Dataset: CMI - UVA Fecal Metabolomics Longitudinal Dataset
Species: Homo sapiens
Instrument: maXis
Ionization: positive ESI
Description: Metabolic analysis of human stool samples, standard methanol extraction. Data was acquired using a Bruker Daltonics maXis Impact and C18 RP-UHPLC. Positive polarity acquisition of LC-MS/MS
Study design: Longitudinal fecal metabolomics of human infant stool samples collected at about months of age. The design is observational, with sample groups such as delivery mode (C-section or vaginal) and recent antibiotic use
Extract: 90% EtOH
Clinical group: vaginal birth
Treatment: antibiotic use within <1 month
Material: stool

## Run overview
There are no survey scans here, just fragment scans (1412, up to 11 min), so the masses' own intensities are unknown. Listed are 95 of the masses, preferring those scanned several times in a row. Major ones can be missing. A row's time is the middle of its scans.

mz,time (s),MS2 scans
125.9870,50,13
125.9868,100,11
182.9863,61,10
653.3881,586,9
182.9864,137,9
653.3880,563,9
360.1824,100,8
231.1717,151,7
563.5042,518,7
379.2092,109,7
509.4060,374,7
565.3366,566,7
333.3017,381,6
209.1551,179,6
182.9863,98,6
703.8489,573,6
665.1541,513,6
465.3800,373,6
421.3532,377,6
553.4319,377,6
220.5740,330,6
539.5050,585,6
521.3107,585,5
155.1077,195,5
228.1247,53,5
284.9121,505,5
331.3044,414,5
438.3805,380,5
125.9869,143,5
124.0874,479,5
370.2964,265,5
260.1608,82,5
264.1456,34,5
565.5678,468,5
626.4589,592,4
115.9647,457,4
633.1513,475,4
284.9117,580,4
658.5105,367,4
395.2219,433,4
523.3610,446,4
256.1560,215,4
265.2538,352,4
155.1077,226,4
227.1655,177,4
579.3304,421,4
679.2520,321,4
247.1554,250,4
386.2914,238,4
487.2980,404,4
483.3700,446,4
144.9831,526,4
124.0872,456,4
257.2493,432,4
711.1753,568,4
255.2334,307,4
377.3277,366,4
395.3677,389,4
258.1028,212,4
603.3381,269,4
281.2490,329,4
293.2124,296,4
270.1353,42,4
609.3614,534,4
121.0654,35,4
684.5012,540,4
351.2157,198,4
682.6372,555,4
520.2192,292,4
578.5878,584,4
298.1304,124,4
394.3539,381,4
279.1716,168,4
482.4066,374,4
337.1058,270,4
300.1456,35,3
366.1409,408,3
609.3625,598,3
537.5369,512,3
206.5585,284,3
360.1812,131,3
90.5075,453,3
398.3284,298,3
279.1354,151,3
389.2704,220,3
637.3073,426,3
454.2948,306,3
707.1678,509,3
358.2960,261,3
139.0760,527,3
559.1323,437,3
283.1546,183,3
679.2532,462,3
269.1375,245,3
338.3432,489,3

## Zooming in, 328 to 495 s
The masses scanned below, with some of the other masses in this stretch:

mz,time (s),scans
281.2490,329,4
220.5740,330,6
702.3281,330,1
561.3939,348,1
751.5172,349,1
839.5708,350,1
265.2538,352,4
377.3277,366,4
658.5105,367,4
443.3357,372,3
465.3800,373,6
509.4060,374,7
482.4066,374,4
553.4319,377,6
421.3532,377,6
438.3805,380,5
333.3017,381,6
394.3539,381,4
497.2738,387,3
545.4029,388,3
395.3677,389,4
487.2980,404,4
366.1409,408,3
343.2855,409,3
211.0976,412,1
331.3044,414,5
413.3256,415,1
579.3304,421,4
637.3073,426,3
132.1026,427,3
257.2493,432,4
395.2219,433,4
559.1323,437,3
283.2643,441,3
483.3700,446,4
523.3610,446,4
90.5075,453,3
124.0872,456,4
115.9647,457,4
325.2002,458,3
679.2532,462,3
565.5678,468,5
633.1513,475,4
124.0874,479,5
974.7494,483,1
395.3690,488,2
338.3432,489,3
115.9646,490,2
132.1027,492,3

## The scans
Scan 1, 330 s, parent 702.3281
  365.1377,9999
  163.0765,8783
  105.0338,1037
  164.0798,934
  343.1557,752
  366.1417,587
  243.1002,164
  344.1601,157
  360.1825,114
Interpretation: Ion formula probably C40H48NO10+. This ion alone may not settle the call.

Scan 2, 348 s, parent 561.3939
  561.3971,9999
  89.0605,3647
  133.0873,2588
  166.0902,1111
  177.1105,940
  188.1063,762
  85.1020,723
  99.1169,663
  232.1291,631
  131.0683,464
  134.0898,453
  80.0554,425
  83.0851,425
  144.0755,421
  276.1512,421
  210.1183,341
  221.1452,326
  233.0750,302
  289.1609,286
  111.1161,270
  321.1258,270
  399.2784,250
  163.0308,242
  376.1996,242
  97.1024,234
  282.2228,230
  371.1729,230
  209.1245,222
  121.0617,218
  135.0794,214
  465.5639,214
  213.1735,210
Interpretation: Low-mass fragments fit 133.0873 C6H13O3+, 99.1169 C7H15+, 97.1024 C7H13+, 89.0605 C4H9O2+, 85.1020 C6H13+, 83.0851 C6H11+. Often a marker: 133.0873 (polyethylene glycol unit), 89.0605 (polyethylene glycol unit); isomers are possible.

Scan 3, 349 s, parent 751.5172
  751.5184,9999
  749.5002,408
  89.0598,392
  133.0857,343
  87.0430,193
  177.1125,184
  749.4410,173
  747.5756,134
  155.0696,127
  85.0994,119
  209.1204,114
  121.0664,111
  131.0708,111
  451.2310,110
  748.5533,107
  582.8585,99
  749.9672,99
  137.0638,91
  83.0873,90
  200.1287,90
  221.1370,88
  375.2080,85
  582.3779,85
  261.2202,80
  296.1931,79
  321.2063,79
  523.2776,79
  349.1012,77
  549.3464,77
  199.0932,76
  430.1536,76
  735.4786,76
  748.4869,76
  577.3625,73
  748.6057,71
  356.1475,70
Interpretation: Ion formula probably C37H76NaO13+. This ion alone may not settle the call.

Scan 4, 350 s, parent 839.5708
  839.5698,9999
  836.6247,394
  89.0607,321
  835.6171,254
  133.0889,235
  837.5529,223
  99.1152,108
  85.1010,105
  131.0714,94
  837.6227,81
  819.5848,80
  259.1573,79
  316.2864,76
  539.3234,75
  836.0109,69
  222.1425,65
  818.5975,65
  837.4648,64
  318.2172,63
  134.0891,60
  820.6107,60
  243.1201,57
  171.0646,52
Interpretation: Low-mass fragments fit 131.0714 C6H11O3+, 89.0607 C4H9O2+, 85.1010 C6H13+. Often a marker: 89.0607 (polyethylene glycol unit); isomers are possible.

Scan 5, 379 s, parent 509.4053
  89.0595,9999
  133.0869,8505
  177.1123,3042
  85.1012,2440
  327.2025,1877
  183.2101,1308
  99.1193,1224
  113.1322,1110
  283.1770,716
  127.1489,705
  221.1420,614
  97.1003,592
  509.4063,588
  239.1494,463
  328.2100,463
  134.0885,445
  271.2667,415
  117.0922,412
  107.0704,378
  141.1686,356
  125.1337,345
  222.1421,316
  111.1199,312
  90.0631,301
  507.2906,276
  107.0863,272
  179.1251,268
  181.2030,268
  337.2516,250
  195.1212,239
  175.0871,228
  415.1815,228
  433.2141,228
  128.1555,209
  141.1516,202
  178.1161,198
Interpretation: Ion C27H57O8+, likely [M+H]+ of C27H56O8; structure open. (p = 0.97). Likely class: Organooxygen compounds.
Chance of each structure for C27H56O8 [M+H]+: CCCCCCCCCCCCCOCCOCCOCCOCCOCCOCCOCCO: 0.13; CC(C)CCCCCCCCCCOCCOCCOCCOCCOCCOCCOCCO: 0.09; something else: 0.78
Fragment ions: 85.1012 C6H13+; 113.1322 C8H17+; 117.0922 C6H13O2+; 127.1489 C9H19+; 239.1494 C10H23O6+; 283.1770 C12H27O7+; 327.2025 C14H31O8+; 509.4063 C27H57O8+ (precursor)

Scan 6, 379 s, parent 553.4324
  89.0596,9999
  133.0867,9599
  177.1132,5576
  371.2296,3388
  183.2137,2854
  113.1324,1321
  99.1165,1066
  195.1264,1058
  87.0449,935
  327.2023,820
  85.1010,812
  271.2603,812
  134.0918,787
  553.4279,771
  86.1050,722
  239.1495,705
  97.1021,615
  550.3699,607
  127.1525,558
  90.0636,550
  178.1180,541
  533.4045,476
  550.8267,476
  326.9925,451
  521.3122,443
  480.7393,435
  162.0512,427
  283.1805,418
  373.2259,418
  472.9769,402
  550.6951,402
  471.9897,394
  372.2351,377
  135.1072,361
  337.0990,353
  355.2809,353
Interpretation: Ion C29H61O9+, likely [M+H]+ of C29H60O9; structure open. (p = 0.93). Likely class: Organooxygen compounds.
Chance of each structure for C29H60O9 [M+H]+: CCCCCCCCCCCCCOCCOCCOCCOCCOCCOCCOCCOCCO: 0.36; CC(C)CCCCCCCCCCOCCOCCOCCOCCOCCOCCOCCOCCO: 0.05; something else: 0.59
Fragment ions: 85.1010 C6H13+; 87.0449 C4H7O2+; 89.0596 C4H9O2+; 97.1021 C7H13+; 99.1165 C7H15+; 113.1324 C8H17+; 133.0867 C6H13O3+; 177.1132 C8H17O4+; 239.1495 C10H23O6+; 327.2023 C14H31O8+; 371.2296 C16H35O9+; 553.4279 C29H61O9+ (precursor)

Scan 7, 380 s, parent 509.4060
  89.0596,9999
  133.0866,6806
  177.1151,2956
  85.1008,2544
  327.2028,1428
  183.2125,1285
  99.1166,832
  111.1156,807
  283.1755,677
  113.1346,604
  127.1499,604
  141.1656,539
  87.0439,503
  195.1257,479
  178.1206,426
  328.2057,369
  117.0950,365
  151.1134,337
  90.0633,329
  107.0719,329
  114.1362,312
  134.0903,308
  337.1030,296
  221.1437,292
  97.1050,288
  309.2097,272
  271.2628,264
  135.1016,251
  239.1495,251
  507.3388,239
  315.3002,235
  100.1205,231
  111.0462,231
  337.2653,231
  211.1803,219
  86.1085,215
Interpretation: Ion C27H57O8+, likely [M+H]+ of C27H56O8; structure open. (p = 0.97).
Chance of each structure for C27H56O8 [M+H]+: CCCCCCCCCCCCCOCCOCCOCCOCCOCCOCCOCCO: 0.13; CC(C)CCCCCCCCCCOCCOCCOCCOCCOCCOCCOCCO: 0.09; something else: 0.78
Fragment ions: 85.1008 C6H13+; 87.0439 C4H7O2+; 99.1166 C7H15+; 183.2125 C13H27+; 283.1755 C12H27O7+; 327.2028 C14H31O8+

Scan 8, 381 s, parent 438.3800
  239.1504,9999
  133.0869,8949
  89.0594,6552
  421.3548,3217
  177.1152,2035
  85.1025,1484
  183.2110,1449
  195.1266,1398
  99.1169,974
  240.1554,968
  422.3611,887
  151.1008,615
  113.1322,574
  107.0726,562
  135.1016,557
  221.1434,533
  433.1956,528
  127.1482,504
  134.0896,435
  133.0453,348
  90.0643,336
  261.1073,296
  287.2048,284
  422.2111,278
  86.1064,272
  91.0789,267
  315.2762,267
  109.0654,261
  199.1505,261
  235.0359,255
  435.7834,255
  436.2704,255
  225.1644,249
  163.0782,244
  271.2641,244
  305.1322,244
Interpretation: Ion C23H52NO6+, likely [M+NH4]+ of C23H48O6; structure open. (p = 0.97).
Fragment ions: 85.1025 C6H13+; 99.1169 C7H15+; 113.1322 C8H17+; 127.1482 C9H19+; 135.1016 C6H15O3+; 183.2110 C13H27+; 239.1504 C10H23O6+; 421.3548 C23H49O6+ (NH3 lost)

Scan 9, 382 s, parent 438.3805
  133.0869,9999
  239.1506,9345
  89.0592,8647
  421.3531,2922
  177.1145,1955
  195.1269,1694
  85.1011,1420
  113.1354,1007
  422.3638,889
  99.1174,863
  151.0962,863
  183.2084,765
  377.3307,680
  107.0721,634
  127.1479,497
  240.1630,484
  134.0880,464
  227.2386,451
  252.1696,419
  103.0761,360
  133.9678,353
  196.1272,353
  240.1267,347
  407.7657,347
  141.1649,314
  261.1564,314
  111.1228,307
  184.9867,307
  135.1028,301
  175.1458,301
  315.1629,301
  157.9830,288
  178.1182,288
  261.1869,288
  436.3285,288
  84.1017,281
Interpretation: Ion C23H52NO6+, likely [M+NH4]+ of C23H48O6; structure open. (p = 0.96).
Fragment ions: 85.1011 C6H13+; 99.1174 C7H15+; 127.1479 C9H19+; 151.0962 C6H15O4+; 227.2386 C15H31O+; 239.1506 C10H23O6+; 421.3531 C23H49O6+ (NH3 lost)

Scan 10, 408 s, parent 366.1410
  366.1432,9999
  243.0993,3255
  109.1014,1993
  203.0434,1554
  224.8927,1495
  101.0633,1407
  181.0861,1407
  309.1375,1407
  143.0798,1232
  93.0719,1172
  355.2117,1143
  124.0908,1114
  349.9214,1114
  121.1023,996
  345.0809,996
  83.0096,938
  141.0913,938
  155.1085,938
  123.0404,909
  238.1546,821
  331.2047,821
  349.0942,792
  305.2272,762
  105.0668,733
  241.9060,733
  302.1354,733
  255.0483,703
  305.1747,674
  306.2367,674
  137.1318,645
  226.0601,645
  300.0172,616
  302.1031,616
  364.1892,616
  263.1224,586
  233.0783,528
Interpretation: Low-mass fragments fit 121.1023 C9H13+, 109.1014 C8H13+.

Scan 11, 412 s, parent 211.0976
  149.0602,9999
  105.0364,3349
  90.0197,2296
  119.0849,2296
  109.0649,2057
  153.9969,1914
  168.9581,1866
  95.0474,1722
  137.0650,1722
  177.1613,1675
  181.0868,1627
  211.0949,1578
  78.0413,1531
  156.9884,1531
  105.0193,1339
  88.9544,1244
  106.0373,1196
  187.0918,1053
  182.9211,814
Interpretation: Ion C11H15O4+, likely [M+H]+ of C11H14O4; structure open. Some main peaks are unassigned, so the spectrum may be mixed.

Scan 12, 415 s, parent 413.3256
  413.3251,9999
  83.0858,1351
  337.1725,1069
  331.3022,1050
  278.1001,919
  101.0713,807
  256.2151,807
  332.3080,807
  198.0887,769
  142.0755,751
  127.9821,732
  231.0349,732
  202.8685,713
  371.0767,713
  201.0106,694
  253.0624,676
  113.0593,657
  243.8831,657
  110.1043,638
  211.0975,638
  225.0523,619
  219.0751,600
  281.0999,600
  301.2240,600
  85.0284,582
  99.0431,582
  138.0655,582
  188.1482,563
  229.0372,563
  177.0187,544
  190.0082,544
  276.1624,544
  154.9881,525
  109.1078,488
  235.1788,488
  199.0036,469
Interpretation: Low-mass fragments fit 101.0713 C4H9N2O+, 85.0284 C4H5O2+, 83.0858 C6H11+.

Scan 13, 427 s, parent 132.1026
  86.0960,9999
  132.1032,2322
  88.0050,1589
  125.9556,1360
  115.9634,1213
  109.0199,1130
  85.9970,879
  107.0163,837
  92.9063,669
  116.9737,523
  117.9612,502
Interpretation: Ion C6H14NO2+, likely [M+H]+ of C6H13NO2; structure open. (p = 0.94).
Chance of each structure for C6H13NO2 [M+H]+: Leucine, CC(C)CC(N)C(=O)O: 0.50; Isoleucine, CCC(C)C(N)C(=O)O: 0.07; something else: 0.43
Fragment ions: 86.0960 C5H12N+ (CH2O2 lost); 132.1032 C6H14NO2+ (precursor)

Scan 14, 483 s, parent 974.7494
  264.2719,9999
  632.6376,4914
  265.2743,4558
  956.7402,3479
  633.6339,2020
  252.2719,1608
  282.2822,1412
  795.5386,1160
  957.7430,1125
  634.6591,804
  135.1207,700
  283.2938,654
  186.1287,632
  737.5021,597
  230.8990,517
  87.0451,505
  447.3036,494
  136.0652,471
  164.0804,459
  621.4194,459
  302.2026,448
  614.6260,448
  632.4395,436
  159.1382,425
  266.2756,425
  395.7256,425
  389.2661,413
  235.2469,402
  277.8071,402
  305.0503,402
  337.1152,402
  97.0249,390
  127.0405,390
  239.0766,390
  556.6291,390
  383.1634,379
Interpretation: Ion formula probably C54H104NO13+.

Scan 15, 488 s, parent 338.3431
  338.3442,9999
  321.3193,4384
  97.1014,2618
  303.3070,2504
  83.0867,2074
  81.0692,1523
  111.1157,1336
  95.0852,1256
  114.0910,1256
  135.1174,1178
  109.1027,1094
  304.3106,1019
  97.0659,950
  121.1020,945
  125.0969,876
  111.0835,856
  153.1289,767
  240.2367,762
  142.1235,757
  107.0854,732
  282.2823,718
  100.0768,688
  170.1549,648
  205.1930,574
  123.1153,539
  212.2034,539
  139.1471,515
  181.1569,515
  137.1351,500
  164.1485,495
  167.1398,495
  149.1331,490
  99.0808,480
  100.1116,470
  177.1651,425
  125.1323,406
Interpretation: Ion formula C22H44NO+; adduct and structure open. (p = 0.99).
Fragment ions: 83.0867 C6H11+; 95.0852 C7H11+; 97.0659 C6H9O+; 97.1014 C7H13+; 99.0808 C6H11O+; 100.0768 C5H10NO+; 100.1116 C6H14N+; 107.0854 C8H11+; 114.0910 C6H12NO+; 121.1020 C9H13+; 125.0969 C8H13O+; 125.1323 C9H17+; 135.1174 C10H15+; 142.1235 C8H16NO+; 149.1331 C11H17+; 153.1289 C10H17O+; 170.1549 C10H20NO+; 177.1651 C13H21+; 303.3070 C22H39+ (H2O + NH3 lost); 338.3442 C22H44NO+ (precursor)

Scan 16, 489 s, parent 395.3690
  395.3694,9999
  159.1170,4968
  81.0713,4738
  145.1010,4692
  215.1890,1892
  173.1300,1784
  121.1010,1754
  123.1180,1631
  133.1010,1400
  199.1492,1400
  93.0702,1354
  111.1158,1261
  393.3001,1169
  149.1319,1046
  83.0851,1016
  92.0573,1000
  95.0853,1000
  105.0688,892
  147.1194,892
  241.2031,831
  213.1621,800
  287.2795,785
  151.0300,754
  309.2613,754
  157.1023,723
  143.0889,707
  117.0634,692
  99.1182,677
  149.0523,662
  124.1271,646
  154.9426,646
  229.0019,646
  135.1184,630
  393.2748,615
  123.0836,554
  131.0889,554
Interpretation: Ion formula C29H47+; adduct and structure open.

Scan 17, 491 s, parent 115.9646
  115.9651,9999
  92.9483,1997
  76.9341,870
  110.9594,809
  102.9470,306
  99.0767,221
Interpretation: Likely inorganic or metal-containing ion. (p = 0.80)

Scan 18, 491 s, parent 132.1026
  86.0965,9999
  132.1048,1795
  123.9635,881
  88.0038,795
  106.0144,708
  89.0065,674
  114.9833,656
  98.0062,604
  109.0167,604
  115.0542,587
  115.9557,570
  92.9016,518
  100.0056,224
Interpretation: Ion C6H14NO2+, likely [M+H]+ of C6H13NO2; structure open. (p = 0.94).
Chance of each structure for C6H13NO2 [M+H]+: Leucine, CC(C)CC(N)C(=O)O: 0.50; Isoleucine, CCC(C)C(N)C(=O)O: 0.07; something else: 0.43
Fragment ions: 86.0965 C5H12N+ (CH2O2 lost)

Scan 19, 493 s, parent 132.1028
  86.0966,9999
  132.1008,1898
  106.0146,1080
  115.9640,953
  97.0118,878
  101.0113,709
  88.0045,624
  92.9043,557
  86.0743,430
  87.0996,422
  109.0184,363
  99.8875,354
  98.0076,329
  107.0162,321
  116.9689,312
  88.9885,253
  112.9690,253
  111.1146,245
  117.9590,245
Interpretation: Tentatively Leucine, CC(C)CC(N)C(=O)O or a related isomer (C6H13NO2, [M+H]+). A better scan would help confirm this. (p = 0.55).
Fragment ions: 86.0966 C5H12N+ (CH2O2 lost)

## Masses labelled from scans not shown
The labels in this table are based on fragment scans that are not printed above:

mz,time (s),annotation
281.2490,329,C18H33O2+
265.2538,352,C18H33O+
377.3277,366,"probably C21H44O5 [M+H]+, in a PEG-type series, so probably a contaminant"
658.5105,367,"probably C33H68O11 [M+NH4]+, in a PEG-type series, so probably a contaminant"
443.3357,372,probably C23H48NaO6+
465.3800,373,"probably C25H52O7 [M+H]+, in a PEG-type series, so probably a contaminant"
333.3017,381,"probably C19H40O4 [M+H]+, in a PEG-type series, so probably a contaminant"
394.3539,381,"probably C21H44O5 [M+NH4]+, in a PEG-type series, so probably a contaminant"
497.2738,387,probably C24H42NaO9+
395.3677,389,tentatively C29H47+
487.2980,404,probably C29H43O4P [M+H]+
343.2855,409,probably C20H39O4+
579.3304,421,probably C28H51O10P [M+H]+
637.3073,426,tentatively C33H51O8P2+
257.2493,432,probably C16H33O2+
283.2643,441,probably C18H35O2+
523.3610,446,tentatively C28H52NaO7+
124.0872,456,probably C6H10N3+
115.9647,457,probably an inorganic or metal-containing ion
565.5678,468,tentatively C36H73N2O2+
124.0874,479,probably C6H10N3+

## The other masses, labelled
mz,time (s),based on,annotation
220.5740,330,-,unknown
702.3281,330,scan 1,tentatively C40H48NO10+
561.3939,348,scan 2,unknown
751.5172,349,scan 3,tentatively C37H76NaO13+
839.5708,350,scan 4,unknown
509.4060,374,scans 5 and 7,"probably C27H56O8 [M+H]+, in a PEG-type series, so probably a contaminant"
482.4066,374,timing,"probably [M+NH4]+ of the molecule that gives 465.3800 (C25H52O7), in a PEG-type series, so probably a contaminant"
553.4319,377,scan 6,"probably C29H60O9 [M+H]+, in a PEG-type series, so probably a contaminant"
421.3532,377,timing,"probably [M+H]+ of the molecule that gives 438.3805 (C23H48O6), in a PEG-type series, so probably a contaminant"
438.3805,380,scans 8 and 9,"probably C23H48O6 [M+NH4]+, in a PEG-type series, so probably a contaminant"
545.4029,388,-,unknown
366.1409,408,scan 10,unknown
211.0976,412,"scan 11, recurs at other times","probably C11H14O4 [M+H]+ (the spectrum may be mixed) (perhaps background, or a peak's tail)"
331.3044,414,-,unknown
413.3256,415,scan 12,unknown
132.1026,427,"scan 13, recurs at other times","probably C6H13NO2 [M+H]+ (perhaps background, or a peak's tail)"
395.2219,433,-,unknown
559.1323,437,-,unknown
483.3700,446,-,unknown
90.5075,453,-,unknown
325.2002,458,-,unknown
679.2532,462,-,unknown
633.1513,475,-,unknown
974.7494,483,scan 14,tentatively C54H104NO13+
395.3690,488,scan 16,probably C29H47+
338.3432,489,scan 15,C22H44NO+
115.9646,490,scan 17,probably an inorganic or metal-containing ion
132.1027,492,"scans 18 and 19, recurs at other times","tentatively Leucine or an isomer, C6H13NO2 [M+H]+ (perhaps background, or a peak's tail)"

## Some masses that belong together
- At 373 s, 2 masses probably come from one molecule, C25H52O7, in a PEG-type series, so probably a contaminant: 465.3800 [M+H]+ and 482.4066 [M+NH4]+.
- At 380 s, 2 masses probably come from one molecule, C23H48O6, in a PEG-type series, so probably a contaminant: 438.3805 [M+NH4]+ and 421.3532 [M+H]+.